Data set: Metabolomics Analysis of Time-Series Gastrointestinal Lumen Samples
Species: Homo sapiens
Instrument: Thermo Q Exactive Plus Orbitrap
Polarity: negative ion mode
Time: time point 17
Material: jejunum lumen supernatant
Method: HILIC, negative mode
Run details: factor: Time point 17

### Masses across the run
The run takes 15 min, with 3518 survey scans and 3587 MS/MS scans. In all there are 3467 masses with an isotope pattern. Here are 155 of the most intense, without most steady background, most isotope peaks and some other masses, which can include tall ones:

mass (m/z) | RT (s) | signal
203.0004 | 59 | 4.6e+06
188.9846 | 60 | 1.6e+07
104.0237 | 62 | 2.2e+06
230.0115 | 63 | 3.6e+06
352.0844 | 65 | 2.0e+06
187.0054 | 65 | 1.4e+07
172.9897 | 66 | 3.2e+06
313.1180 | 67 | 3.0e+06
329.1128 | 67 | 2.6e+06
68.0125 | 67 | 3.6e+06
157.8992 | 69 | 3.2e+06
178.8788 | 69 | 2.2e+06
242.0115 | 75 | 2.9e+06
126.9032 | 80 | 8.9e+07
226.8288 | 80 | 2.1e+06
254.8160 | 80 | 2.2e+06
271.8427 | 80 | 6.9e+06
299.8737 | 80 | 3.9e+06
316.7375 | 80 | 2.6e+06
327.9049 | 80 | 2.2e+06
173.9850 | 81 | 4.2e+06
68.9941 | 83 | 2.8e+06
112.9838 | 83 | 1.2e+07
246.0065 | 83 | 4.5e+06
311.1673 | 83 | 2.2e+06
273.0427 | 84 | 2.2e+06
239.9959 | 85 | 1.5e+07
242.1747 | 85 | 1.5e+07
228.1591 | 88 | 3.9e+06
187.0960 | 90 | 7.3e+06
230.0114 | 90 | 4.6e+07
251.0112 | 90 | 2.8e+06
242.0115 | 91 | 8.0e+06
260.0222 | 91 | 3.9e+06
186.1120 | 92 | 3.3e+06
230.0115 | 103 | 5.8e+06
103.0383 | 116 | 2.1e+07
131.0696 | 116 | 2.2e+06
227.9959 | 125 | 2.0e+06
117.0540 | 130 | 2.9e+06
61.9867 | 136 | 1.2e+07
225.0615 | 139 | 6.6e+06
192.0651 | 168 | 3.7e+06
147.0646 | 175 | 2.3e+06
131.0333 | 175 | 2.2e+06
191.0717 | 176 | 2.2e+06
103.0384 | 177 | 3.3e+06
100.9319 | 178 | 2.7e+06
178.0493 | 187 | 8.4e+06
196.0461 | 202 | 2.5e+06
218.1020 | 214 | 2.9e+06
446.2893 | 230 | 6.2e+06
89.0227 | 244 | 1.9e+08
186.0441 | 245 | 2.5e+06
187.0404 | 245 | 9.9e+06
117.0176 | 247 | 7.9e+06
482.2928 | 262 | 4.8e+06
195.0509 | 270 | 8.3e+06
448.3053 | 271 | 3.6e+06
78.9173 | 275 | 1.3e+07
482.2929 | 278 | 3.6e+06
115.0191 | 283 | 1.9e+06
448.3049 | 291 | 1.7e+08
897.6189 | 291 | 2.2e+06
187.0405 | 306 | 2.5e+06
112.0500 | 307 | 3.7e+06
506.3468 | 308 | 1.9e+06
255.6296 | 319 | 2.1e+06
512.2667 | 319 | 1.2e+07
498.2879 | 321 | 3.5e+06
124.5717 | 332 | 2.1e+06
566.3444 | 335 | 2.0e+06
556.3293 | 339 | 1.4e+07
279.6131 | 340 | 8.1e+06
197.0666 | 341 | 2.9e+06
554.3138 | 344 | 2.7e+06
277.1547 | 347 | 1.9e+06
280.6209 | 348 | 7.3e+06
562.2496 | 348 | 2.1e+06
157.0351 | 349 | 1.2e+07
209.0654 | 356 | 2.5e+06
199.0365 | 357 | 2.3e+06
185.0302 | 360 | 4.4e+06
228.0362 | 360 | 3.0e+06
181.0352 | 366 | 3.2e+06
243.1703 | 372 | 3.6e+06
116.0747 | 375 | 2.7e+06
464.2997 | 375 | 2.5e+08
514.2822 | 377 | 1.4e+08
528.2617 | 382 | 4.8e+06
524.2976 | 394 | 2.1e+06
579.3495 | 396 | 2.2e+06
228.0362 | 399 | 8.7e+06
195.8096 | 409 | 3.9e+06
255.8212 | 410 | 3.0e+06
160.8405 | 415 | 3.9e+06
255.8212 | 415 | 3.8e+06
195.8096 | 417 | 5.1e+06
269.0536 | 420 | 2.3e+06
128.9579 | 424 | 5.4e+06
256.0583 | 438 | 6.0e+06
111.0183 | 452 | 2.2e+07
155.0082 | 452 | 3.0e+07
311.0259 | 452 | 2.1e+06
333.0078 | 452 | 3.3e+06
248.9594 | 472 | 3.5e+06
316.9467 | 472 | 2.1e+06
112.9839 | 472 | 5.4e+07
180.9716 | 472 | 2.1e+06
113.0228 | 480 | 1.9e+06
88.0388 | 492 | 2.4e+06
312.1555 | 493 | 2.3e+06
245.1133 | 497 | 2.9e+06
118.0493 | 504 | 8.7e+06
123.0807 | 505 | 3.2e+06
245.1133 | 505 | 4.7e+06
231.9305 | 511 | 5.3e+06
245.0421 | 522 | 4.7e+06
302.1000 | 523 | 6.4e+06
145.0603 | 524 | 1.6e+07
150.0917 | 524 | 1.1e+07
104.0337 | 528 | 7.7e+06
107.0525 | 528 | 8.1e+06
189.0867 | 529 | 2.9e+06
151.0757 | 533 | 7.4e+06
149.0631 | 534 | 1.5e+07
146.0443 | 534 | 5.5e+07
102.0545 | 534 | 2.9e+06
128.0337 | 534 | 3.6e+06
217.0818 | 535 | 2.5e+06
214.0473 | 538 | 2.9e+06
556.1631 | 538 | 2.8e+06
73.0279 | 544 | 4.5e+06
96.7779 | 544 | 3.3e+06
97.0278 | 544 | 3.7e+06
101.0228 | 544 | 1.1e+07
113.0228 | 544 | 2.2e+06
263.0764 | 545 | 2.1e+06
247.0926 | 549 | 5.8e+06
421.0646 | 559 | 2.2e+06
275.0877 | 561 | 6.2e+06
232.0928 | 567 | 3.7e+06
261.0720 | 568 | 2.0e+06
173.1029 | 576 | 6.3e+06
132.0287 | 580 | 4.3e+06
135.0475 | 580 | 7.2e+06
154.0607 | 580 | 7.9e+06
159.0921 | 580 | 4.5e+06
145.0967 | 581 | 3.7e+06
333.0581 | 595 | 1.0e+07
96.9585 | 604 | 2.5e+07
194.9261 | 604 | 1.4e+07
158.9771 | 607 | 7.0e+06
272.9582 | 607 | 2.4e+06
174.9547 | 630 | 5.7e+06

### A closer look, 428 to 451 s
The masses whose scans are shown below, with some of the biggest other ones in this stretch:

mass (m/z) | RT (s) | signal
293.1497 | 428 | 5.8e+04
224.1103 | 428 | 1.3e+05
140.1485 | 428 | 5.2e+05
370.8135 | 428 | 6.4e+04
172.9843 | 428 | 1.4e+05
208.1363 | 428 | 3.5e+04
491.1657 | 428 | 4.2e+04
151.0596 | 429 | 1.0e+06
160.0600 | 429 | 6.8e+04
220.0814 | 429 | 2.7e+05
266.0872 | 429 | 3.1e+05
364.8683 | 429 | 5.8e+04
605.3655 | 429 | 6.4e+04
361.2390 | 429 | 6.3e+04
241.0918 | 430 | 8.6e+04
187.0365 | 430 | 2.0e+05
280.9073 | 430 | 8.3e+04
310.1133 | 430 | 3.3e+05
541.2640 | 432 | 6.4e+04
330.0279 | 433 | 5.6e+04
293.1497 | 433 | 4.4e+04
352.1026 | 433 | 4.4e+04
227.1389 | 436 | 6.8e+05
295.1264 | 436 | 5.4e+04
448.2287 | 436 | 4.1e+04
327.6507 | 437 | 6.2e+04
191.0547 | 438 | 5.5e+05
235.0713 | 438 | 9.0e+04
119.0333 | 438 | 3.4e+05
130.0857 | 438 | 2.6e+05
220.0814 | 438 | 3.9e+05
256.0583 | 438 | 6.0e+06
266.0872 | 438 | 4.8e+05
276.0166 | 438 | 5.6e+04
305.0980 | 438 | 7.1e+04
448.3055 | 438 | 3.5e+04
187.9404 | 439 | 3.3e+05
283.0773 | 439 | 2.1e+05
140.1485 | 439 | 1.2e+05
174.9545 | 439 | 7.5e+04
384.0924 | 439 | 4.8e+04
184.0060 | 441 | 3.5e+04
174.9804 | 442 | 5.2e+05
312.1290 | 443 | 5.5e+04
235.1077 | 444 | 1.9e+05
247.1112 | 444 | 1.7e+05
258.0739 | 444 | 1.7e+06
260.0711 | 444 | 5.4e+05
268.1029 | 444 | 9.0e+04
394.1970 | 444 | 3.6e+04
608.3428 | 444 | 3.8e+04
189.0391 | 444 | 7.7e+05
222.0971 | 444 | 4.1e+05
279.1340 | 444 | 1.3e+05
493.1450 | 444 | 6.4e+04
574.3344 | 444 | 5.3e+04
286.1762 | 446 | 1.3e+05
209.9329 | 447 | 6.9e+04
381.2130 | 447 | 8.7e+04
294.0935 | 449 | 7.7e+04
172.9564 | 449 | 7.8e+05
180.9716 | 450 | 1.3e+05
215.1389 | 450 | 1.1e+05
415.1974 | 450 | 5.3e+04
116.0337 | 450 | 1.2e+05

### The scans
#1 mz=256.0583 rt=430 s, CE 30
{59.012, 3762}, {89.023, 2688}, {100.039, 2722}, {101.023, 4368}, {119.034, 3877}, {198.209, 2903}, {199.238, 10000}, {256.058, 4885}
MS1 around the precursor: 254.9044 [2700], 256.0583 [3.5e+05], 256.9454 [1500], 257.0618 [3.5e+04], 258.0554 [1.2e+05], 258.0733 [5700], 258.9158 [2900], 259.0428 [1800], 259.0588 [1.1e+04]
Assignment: Ion formula probably C8H15ClNO6-. Likely class: Organooxygen compounds.
Peaks:
  256.058 precursor
  119.034 C4H7O4-
  101.023 C4H5O3-
  100.039 C4H6NO2-
  89.023 C3H5O3-
  59.012 C2H3O2-

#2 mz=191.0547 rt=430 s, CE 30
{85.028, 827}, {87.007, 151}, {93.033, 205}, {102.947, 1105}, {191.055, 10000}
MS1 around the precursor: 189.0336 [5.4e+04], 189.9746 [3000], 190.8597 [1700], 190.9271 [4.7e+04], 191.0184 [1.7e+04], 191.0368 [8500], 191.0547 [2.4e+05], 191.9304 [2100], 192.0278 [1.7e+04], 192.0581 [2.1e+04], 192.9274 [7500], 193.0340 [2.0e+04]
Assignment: Ion formula probably C7H11O6-.
Peaks:
  191.055 precursor
  93.033 C6H5O-
  87.007 C3H3O3-
  85.028 C4H5O2-

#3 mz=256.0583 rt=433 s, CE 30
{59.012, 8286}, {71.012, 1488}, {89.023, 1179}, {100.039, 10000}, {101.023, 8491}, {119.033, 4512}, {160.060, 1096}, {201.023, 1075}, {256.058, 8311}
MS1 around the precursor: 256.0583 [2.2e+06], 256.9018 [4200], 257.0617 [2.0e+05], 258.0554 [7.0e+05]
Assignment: [M+Cl]- of C8H15NO6; a weak lead is N-acetylglucosamine, CC(=O)NC1C(O)OC(CO)C(O)C1O or something close to it.
Peaks:
  256.058 precursor
  160.060 C6H10NO4-
  119.033 C4H7O4-
  101.023 C4H5O3-
  100.039 C4H6NO2-
  89.023 C3H5O3-
  71.012 C3H3O2-
  59.012 C2H3O2-
Structure candidates for C8H15NO6 [M+Cl]-, most likely first:
  N-acetylglucosamine, CC(=O)NC1C(O)OC(CO)C(O)C1O: 19%
  N-Acetyl-D-Mannosamine, CC(=O)NC(C=O)C(O)C(O)C(O)CO: 18%
  none of these: 63%

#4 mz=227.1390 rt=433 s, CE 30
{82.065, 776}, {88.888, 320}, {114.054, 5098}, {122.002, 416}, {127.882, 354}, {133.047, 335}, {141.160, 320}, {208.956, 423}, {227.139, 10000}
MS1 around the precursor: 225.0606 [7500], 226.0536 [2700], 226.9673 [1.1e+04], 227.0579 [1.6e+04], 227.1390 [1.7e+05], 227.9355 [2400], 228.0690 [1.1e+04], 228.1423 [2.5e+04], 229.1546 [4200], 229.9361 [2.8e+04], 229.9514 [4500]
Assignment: Ion formula probably C11H19N2O3-.
Peaks:
  227.139 precursor
  114.054 C5H8NO2-
  82.065 C5H8N-

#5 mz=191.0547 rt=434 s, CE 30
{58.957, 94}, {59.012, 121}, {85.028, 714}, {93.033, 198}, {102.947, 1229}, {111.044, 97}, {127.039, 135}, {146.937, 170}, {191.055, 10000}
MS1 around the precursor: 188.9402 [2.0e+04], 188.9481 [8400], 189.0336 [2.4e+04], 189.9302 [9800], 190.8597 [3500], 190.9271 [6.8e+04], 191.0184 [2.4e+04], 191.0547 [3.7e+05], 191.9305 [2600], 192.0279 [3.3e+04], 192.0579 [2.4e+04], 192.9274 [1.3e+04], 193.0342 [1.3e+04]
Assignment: The ion is C7H11O6-.

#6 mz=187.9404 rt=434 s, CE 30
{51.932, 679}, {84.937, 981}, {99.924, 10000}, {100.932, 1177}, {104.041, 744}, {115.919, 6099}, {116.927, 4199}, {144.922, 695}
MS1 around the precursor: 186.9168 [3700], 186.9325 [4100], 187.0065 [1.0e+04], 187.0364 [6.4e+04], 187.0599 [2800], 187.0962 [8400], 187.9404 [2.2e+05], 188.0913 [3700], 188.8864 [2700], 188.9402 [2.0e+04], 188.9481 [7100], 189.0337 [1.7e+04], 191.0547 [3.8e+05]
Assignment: Reads as inorganic or metal-containing ion.

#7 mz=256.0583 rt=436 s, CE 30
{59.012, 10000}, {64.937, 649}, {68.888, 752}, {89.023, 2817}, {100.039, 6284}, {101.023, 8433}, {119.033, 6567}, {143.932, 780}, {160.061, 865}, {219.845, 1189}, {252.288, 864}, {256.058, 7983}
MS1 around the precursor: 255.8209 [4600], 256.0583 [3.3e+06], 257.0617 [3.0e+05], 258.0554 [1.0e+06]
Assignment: [M+Cl]- of C8H15NO6; a weak lead is N-acetylglucosamine, CC(=O)NC1C(O)OC(CO)C(O)C1O or something close to it. Likely class: Organooxygen compounds.
Peaks:
  256.058 precursor
  160.061 C6H10NO4-
  119.033 C4H7O4-
  101.023 C4H5O3-
  100.039 C4H6NO2-
  89.023 C3H5O3-
  59.012 C2H3O2-
Structure candidates for C8H15NO6 [M+Cl]-, most likely first:
  N-acetylglucosamine, CC(=O)NC1C(O)OC(CO)C(O)C1O: 18%
  N-Acetyl-D-Mannosamine, CC(=O)NC(C=O)C(O)C(O)C(O)CO: 18%
  none of these: 64%

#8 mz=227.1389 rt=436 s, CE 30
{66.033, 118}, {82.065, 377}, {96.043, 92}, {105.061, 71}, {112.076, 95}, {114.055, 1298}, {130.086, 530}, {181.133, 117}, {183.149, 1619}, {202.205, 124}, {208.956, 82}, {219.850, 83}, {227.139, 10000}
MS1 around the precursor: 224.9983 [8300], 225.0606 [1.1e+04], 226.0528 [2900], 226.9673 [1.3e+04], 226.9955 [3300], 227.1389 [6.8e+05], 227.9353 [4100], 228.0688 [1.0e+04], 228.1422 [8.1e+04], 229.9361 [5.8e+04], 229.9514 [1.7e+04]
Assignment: The ion is C11H19N2O3-.
Peaks:
  227.139 precursor
  183.149 C10H19N2O-
  181.133 C10H17N2O-
  130.086 C6H12NO2-
  114.055 C5H8NO2-
  112.076 C6H10NO-
  96.043 C5H6NO-
  82.065 C5H8N-
  66.033 C4H4N-

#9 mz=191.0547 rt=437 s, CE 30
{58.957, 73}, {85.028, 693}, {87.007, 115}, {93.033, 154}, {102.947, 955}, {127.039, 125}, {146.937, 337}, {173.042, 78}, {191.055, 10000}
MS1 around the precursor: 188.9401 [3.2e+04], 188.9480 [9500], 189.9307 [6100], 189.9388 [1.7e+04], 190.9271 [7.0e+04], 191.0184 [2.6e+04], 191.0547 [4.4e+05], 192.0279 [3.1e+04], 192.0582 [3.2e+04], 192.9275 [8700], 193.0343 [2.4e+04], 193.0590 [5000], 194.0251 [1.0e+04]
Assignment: The ion is C7H11O6-.

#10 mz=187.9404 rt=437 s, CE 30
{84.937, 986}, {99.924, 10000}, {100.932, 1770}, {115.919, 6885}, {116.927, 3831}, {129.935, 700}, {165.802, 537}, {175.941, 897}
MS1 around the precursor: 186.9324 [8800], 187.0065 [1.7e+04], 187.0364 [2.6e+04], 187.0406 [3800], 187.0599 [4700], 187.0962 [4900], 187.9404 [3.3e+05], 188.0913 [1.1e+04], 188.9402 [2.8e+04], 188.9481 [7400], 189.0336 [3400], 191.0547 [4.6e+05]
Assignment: Reads as inorganic or metal-containing ion.

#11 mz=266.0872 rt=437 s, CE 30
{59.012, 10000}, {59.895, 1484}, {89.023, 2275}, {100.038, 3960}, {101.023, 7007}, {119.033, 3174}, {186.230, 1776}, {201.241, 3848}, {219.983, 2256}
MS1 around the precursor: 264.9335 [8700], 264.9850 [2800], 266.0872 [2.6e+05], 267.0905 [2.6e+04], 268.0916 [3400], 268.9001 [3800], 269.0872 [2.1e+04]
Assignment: Comes out with scan 3, and the two masses fit one molecule, C8H15NO6, as [M+Cl]- there and [M+HCOO]- here. That would make the ion C9H16NO8-.
Peaks:
  119.033 C4H7O4-
  101.023 C4H5O3-
  100.038 C4H6NO2-
  89.023 C3H5O3-
  59.012 C2H3O2-

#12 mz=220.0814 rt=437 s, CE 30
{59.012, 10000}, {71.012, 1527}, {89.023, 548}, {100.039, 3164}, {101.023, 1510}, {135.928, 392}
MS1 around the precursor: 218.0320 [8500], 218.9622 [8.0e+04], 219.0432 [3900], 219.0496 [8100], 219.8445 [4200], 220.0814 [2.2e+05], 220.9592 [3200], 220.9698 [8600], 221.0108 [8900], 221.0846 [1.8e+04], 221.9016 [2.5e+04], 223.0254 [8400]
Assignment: Elutes with scan 3, and the two masses fit one molecule, C8H15NO6, as [M+Cl]- there and [M-H]- here. [M-H]- of C8H15NO6; probably N-acetylglucosamine, CC(=O)NC1C(O)OC(CO)C(O)C1O or a near isomer.
Peaks:
  101.023 C4H5O3-
  100.039 C4H6NO2-
  89.023 C3H5O3-
  71.012 C3H3O2-
  59.012 C2H3O2-

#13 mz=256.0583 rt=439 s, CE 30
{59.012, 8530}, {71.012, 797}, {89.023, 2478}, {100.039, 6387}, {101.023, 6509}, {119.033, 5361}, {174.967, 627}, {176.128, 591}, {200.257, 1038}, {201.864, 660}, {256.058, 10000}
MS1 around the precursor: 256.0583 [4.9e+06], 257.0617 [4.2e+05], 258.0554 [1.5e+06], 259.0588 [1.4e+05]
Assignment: Elutes with scan 12, and together they fit one molecule, C8H15NO6, as [M-H]- there and [M+Cl]- here. N-acetylglucosamine, C8H15NO6, [M+Cl]-, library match (level 2). SMILES CC(O)=NC1C(O)OC(CO)C(O)C1O The isomer N-Acetyl-D-Mannosamine (CC(=O)NC(C=O)C(O)C(O)C(O)CO) fits about as well.
Peaks:
  256.058 precursor
  119.033 C4H7O4-
  101.023 C4H5O3-
  100.039 C4H6NO2-
  89.023 C3H5O3-
  71.012 C3H3O2-
  59.012 C2H3O2-

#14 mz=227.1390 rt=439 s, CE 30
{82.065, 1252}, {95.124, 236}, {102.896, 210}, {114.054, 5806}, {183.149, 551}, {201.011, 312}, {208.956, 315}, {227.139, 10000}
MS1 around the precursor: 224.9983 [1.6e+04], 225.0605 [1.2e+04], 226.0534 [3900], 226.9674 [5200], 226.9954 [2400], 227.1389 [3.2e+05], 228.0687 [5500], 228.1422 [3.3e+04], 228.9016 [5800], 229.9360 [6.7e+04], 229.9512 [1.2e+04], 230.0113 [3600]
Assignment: The ion is C11H19N2O3-.
Peaks:
  227.139 precursor
  183.149 C10H19N2O-
  114.054 C5H8NO2-
  82.065 C5H8N-

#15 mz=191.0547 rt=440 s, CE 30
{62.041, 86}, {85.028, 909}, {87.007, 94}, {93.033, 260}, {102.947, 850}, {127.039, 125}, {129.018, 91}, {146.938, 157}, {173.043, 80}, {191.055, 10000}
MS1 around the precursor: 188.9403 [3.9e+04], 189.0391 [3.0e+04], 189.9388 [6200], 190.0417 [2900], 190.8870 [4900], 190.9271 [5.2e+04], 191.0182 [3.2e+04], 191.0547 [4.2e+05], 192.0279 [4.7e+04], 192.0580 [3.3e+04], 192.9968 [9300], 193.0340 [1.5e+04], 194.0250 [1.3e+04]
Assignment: Likely Quinic acid, O=C(O)C1(O)CC(O)C(O)C(O)C1 (C7H12O6, [M-H]-).
Peaks:
  191.055 precursor
  173.043 C7H9O5-
  129.018 C5H5O4-
  127.039 C6H7O3-
  93.033 C6H5O-
  87.007 C3H3O3-
  85.028 C4H5O2-
Structure candidates for C7H12O6 [M-H]-, most likely first:
  Quinic acid, O=C(O)C1(O)CC(O)C(O)C(O)C1: 88%
  none of these: 12%

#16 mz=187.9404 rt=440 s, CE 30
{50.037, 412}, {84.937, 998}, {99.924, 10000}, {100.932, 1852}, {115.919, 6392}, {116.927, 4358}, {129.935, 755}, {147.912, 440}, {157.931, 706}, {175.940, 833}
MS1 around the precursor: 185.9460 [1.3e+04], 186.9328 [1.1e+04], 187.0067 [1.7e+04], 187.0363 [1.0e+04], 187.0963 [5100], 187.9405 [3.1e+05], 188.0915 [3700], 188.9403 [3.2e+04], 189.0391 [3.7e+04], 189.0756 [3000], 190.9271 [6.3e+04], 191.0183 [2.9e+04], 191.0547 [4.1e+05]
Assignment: Reads as inorganic or metal-containing ion.

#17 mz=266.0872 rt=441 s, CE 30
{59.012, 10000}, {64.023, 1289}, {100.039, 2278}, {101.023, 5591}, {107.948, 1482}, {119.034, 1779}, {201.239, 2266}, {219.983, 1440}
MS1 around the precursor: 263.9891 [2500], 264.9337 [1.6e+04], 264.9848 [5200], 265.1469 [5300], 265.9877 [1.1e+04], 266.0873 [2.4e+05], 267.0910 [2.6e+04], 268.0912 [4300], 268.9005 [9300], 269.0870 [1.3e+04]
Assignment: Comes out with scan 12, and together they fit one molecule, C8H15NO6, as [M-H]- there and [M+HCOO]- here. The ion is then C9H16NO8-.
Peaks:
  119.034 C4H7O4-
  101.023 C4H5O3-
  100.039 C4H6NO2-
  59.012 C2H3O2-

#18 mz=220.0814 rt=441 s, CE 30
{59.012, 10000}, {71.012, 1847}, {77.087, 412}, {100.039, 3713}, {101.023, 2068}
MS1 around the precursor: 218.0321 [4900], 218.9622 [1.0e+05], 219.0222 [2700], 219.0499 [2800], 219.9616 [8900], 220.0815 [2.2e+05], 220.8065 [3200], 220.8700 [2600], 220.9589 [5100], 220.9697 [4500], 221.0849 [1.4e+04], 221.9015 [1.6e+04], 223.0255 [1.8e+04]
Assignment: Appears at about the same time as scan 3, and together they fit one molecule, C8H15NO6, as [M+Cl]- there and [M-H]- here. [M-H]- of C8H15NO6; probably N-acetylglucosamine, CC(=O)NC1C(O)OC(CO)C(O)C1O or a near isomer.
Peaks:
  101.023 C4H5O3-
  100.039 C4H6NO2-
  71.012 C3H3O2-
  59.012 C2H3O2-

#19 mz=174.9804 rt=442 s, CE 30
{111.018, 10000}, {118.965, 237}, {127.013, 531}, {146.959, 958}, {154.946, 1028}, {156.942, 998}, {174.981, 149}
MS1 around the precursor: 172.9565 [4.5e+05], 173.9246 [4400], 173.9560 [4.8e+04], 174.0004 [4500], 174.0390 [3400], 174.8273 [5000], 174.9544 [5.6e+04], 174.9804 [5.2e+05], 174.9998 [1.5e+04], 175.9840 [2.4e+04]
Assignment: Tentative formulas, best first: C4H3N2O4S- 0.67. If right, neutral C4H4N2O4S, [M-H]-. Assuming C4H3N2O4S-: assigned product ions: 127.013 C4H3N2O3-, 111.018 C4H3N2O2-.

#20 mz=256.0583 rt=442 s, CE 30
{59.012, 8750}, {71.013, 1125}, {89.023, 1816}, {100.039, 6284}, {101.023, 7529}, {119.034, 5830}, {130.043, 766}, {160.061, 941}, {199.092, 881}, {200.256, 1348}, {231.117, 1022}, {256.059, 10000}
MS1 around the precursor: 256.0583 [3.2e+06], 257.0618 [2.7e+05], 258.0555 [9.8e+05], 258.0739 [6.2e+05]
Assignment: Appears at about the same time as scan 12, and together they fit one molecule, C8H15NO6, as [M-H]- there and [M+Cl]- here. [M+Cl]- of C8H15NO6; a weak lead is N-acetylglucosamine, CC(=O)NC1C(O)OC(CO)C(O)C1O or something close to it.
Peaks:
  256.059 precursor
  160.061 C6H10NO4-
  130.043 C6H9ClN-
  119.034 C4H7O4-
  101.023 C4H5O3-
  100.039 C4H6NO2-
  89.023 C3H5O3-
  71.013 C3H3O2-
  59.012 C2H3O2-
Structure candidates for C8H15NO6 [M+Cl]-, most likely first:
  N-acetylglucosamine, CC(=O)NC1C(O)OC(CO)C(O)C1O: 19%
  N-Acetyl-D-Mannosamine, CC(=O)NC(C=O)C(O)C(O)C(O)CO: 18%
  none of these: 63%

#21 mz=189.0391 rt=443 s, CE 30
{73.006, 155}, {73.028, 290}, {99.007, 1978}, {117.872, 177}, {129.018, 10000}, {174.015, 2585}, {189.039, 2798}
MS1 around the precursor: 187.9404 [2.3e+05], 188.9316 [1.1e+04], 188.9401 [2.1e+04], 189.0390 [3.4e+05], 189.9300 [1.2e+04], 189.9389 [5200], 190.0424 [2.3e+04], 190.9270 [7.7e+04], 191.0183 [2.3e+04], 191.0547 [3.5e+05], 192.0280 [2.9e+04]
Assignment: The ion is C7H9O6-.
Peaks:
  189.039 precursor
  129.018 C5H5O4-
  99.007 C4H3O3-

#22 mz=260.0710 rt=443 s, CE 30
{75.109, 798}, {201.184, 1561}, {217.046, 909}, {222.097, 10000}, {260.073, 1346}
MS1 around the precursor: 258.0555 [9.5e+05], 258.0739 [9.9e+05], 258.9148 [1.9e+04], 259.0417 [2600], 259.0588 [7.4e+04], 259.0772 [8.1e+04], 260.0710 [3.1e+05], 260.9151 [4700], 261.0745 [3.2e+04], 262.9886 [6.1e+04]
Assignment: C8H17ClNO6-; most likely C8H17NO6 as [M+Cl]-. No structure assigned. What was isolated is the M+2 isotope of that ion.

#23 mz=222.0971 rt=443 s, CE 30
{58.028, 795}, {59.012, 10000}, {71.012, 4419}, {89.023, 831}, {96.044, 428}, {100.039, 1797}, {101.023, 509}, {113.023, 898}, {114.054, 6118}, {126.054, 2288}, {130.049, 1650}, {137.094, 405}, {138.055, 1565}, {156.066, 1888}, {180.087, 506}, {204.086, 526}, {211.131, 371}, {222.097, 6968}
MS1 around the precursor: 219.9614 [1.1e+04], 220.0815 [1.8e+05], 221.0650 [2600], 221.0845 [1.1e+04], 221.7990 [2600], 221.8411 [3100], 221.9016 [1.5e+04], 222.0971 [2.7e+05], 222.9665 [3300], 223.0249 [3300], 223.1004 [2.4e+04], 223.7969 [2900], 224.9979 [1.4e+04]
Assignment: The ion is C8H16NO6-. Likely class: Organooxygen compounds.
Peaks:
  222.097 precursor
  204.086 C8H14NO5-
  180.087 C6H14NO5-
  156.066 C7H10NO3-
  138.055 C7H8NO2-
  130.049 C5H8NO3-
  126.054 C6H8NO2-
  114.054 C5H8NO2-
  113.023 C5H5O3-
  101.023 C4H5O3-
  100.039 C4H6NO2-
  96.044 C5H6NO-
  89.023 C3H5O3-
  71.012 C3H3O2-
  59.012 C2H3O2-
  58.028 C2H4NO-

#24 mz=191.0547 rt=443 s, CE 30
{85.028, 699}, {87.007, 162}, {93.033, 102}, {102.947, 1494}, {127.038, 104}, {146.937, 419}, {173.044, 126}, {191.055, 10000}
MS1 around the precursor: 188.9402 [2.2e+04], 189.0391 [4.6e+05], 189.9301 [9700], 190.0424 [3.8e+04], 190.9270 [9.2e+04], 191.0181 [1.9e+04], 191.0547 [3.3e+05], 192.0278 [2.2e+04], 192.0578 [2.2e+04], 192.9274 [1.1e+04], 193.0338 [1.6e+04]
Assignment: The ion is C7H11O6-.

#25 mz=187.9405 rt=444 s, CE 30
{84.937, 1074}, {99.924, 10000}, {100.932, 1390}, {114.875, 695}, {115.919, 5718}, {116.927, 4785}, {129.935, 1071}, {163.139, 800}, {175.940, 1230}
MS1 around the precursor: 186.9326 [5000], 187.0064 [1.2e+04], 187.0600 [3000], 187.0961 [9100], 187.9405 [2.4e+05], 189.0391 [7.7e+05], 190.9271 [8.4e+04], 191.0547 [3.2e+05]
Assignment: Reads as inorganic or metal-containing ion.

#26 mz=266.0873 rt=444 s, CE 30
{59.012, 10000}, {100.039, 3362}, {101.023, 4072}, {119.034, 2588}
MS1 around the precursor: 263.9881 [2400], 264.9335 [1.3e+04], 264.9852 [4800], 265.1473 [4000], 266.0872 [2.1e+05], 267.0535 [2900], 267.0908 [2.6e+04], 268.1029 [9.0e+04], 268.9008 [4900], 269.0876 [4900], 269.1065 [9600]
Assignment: Elutes with scan 12, and together they fit one molecule, C8H15NO6, as [M-H]- there and [M+HCOO]- here. So this ion is probably C9H16NO8-.
Peaks:
  119.034 C4H7O4-
  101.023 C4H5O3-
  100.039 C4H6NO2-
  59.012 C2H3O2-

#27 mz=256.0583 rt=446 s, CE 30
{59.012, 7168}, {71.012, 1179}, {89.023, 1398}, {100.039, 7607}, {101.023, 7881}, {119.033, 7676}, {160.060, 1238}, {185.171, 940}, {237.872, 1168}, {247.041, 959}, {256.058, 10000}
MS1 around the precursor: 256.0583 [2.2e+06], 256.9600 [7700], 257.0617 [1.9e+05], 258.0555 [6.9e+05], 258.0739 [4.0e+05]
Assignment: Appears at about the same time as scan 12, and together they fit one molecule, C8H15NO6, as [M-H]- there and [M+Cl]- here. [M+Cl]- of C8H15NO6; a weak lead is N-acetylglucosamine, CC(=O)NC1C(O)OC(CO)C(O)C1O or something close to it. Likely class: Organooxygen compounds.
Peaks:
  256.058 precursor
  160.060 C6H10NO4-
  119.033 C4H7O4-
  101.023 C4H5O3-
  100.039 C4H6NO2-
  89.023 C3H5O3-
  71.012 C3H3O2-
  59.012 C2H3O2-
Structure candidates for C8H15NO6 [M+Cl]-, most likely first:
  N-acetylglucosamine, CC(=O)NC1C(O)OC(CO)C(O)C1O: 19%
  N-Acetyl-D-Mannosamine, CC(=O)NC(C=O)C(O)C(O)C(O)CO: 18%
  none of these: 63%

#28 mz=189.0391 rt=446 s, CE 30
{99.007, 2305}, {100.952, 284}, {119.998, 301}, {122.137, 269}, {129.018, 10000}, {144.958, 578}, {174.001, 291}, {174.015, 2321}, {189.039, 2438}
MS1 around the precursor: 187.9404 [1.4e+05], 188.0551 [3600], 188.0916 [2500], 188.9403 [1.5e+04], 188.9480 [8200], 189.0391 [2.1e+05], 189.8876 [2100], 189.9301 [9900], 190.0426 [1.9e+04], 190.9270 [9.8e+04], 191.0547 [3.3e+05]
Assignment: The ion is C7H9O6-.
Peaks:
  189.039 precursor
  129.018 C5H5O4-
  99.007 C4H3O3-

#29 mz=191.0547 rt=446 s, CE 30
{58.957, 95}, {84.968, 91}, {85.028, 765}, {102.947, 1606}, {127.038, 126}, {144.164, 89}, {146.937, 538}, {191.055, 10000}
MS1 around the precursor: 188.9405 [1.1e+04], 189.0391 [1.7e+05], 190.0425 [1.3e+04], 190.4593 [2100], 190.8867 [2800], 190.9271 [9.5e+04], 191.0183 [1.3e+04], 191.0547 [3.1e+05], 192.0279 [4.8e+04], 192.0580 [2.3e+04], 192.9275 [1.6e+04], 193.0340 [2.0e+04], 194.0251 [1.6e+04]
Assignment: The ion is C7H11O6-.

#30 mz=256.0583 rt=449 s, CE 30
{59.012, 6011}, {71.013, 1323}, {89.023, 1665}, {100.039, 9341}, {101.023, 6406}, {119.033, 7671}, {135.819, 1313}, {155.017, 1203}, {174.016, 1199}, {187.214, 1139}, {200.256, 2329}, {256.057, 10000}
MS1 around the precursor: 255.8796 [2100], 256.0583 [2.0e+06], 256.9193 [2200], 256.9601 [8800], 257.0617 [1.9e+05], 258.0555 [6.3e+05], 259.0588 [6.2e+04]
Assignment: Appears at about the same time as scan 12, and together they fit one molecule, C8H15NO6, as [M-H]- there and [M+Cl]- here. C8H15NO6, [M+Cl]-: N-acetylglucosamine or an isomer (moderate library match). CC(O)=NC1C(O)OC(CO)C(O)C1O Ambiguous: N-Acetyl-D-Mannosamine (CC(=O)NC(C=O)C(O)C(O)C(O)CO) fits too.
Peaks:
  256.057 precursor
  119.033 C4H7O4-
  101.023 C4H5O3-
  100.039 C4H6NO2-
  89.023 C3H5O3-
  71.013 C3H3O2-
  59.012 C2H3O2-

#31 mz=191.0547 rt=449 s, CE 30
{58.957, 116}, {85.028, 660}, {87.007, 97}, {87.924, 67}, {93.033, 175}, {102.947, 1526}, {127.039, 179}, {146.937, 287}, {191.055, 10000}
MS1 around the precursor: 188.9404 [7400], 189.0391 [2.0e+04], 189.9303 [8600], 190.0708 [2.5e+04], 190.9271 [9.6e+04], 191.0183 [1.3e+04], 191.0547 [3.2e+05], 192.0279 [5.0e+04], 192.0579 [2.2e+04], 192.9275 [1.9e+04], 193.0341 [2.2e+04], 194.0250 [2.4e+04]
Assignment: The ion is C7H11O6-.

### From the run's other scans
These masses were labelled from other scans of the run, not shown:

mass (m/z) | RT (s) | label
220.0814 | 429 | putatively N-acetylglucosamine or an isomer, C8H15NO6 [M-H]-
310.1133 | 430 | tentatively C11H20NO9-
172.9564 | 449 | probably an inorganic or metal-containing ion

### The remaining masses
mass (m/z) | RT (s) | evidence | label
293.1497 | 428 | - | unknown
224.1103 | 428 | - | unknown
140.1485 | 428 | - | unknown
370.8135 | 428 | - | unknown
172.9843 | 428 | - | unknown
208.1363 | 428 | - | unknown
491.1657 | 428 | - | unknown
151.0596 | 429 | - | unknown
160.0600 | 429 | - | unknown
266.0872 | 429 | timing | probably [M+HCOO]- of the molecule that gives 220.0814 (putatively N-acetylglucosamine or an isomer)
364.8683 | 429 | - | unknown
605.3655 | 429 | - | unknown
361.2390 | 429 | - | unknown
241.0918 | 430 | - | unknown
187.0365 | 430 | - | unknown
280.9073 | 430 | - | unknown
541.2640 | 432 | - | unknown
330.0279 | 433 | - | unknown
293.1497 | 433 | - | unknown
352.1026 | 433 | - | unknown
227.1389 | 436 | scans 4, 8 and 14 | tentatively C11H19N2O3-
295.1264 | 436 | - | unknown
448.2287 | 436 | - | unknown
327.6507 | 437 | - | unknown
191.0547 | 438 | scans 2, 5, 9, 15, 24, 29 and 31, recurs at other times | likely Quinic acid, C7H12O6 [M-H]- (perhaps background, or a peak's tail)
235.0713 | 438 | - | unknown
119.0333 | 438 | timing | probably an in-source fragment of the molecule that gives 256.0583 (putatively N-acetylglucosamine or an isomer)
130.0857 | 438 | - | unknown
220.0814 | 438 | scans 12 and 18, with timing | probably [M-H]- of the molecule that gives 256.0583 (putatively N-acetylglucosamine or an isomer)
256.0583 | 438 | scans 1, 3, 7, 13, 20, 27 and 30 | putatively N-acetylglucosamine or an isomer, C8H15NO6 [M+Cl]-
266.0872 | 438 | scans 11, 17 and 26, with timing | probably [M+HCOO]- of the molecule that gives 256.0583 (putatively N-acetylglucosamine or an isomer)
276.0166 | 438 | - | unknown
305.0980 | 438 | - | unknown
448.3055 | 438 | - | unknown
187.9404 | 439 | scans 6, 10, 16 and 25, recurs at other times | probably an inorganic or metal-containing ion (perhaps background, or a peak's tail)
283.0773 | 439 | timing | probably [M+NO3]- of the molecule that gives 256.0583 (putatively N-acetylglucosamine or an isomer)
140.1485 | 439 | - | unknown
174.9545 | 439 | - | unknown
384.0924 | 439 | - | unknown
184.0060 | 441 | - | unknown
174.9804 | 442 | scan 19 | unknown
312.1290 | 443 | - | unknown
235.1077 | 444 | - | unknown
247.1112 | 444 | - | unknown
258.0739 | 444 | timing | probably [M+Cl]- of the molecule that gives 222.0971 (C8H17NO6)
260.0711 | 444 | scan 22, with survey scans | probably an isotope peak of 258.0739
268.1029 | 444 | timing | probably [M+HCOO]- of the molecule that gives 222.0971 (C8H17NO6)
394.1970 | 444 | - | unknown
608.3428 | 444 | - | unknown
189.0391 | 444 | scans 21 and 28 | C7H9O6-
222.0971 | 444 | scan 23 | C8H16NO6-, which with 268.1029 and 258.0739 fits [M-H]- of C8H17NO6
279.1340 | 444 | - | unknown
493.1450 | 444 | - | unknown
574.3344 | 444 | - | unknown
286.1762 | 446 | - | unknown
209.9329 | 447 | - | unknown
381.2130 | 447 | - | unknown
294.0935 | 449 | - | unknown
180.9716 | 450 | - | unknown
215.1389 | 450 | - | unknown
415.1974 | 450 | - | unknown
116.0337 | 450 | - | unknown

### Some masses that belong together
- At 429 s, 2 masses probably come from one molecule, putatively N-acetylglucosamine or an isomer (C8H15NO6): 220.0814 [M-H]- and 266.0872 [M+HCOO]-.
- At 438 s, 5 masses probably come from one molecule, putatively N-acetylglucosamine or an isomer (C8H15NO6): 256.0583 [M+Cl]-, 220.0814 [M-H]-, 266.0872 [M+HCOO]-, 283.0773 [M+NO3]- and 119.0333 fragment.
- At 444 s, 3 masses probably come from one molecule, C8H17NO6: 222.0971 [M-H]-, 268.1029 [M+HCOO]- and 258.0739 [M+Cl]-.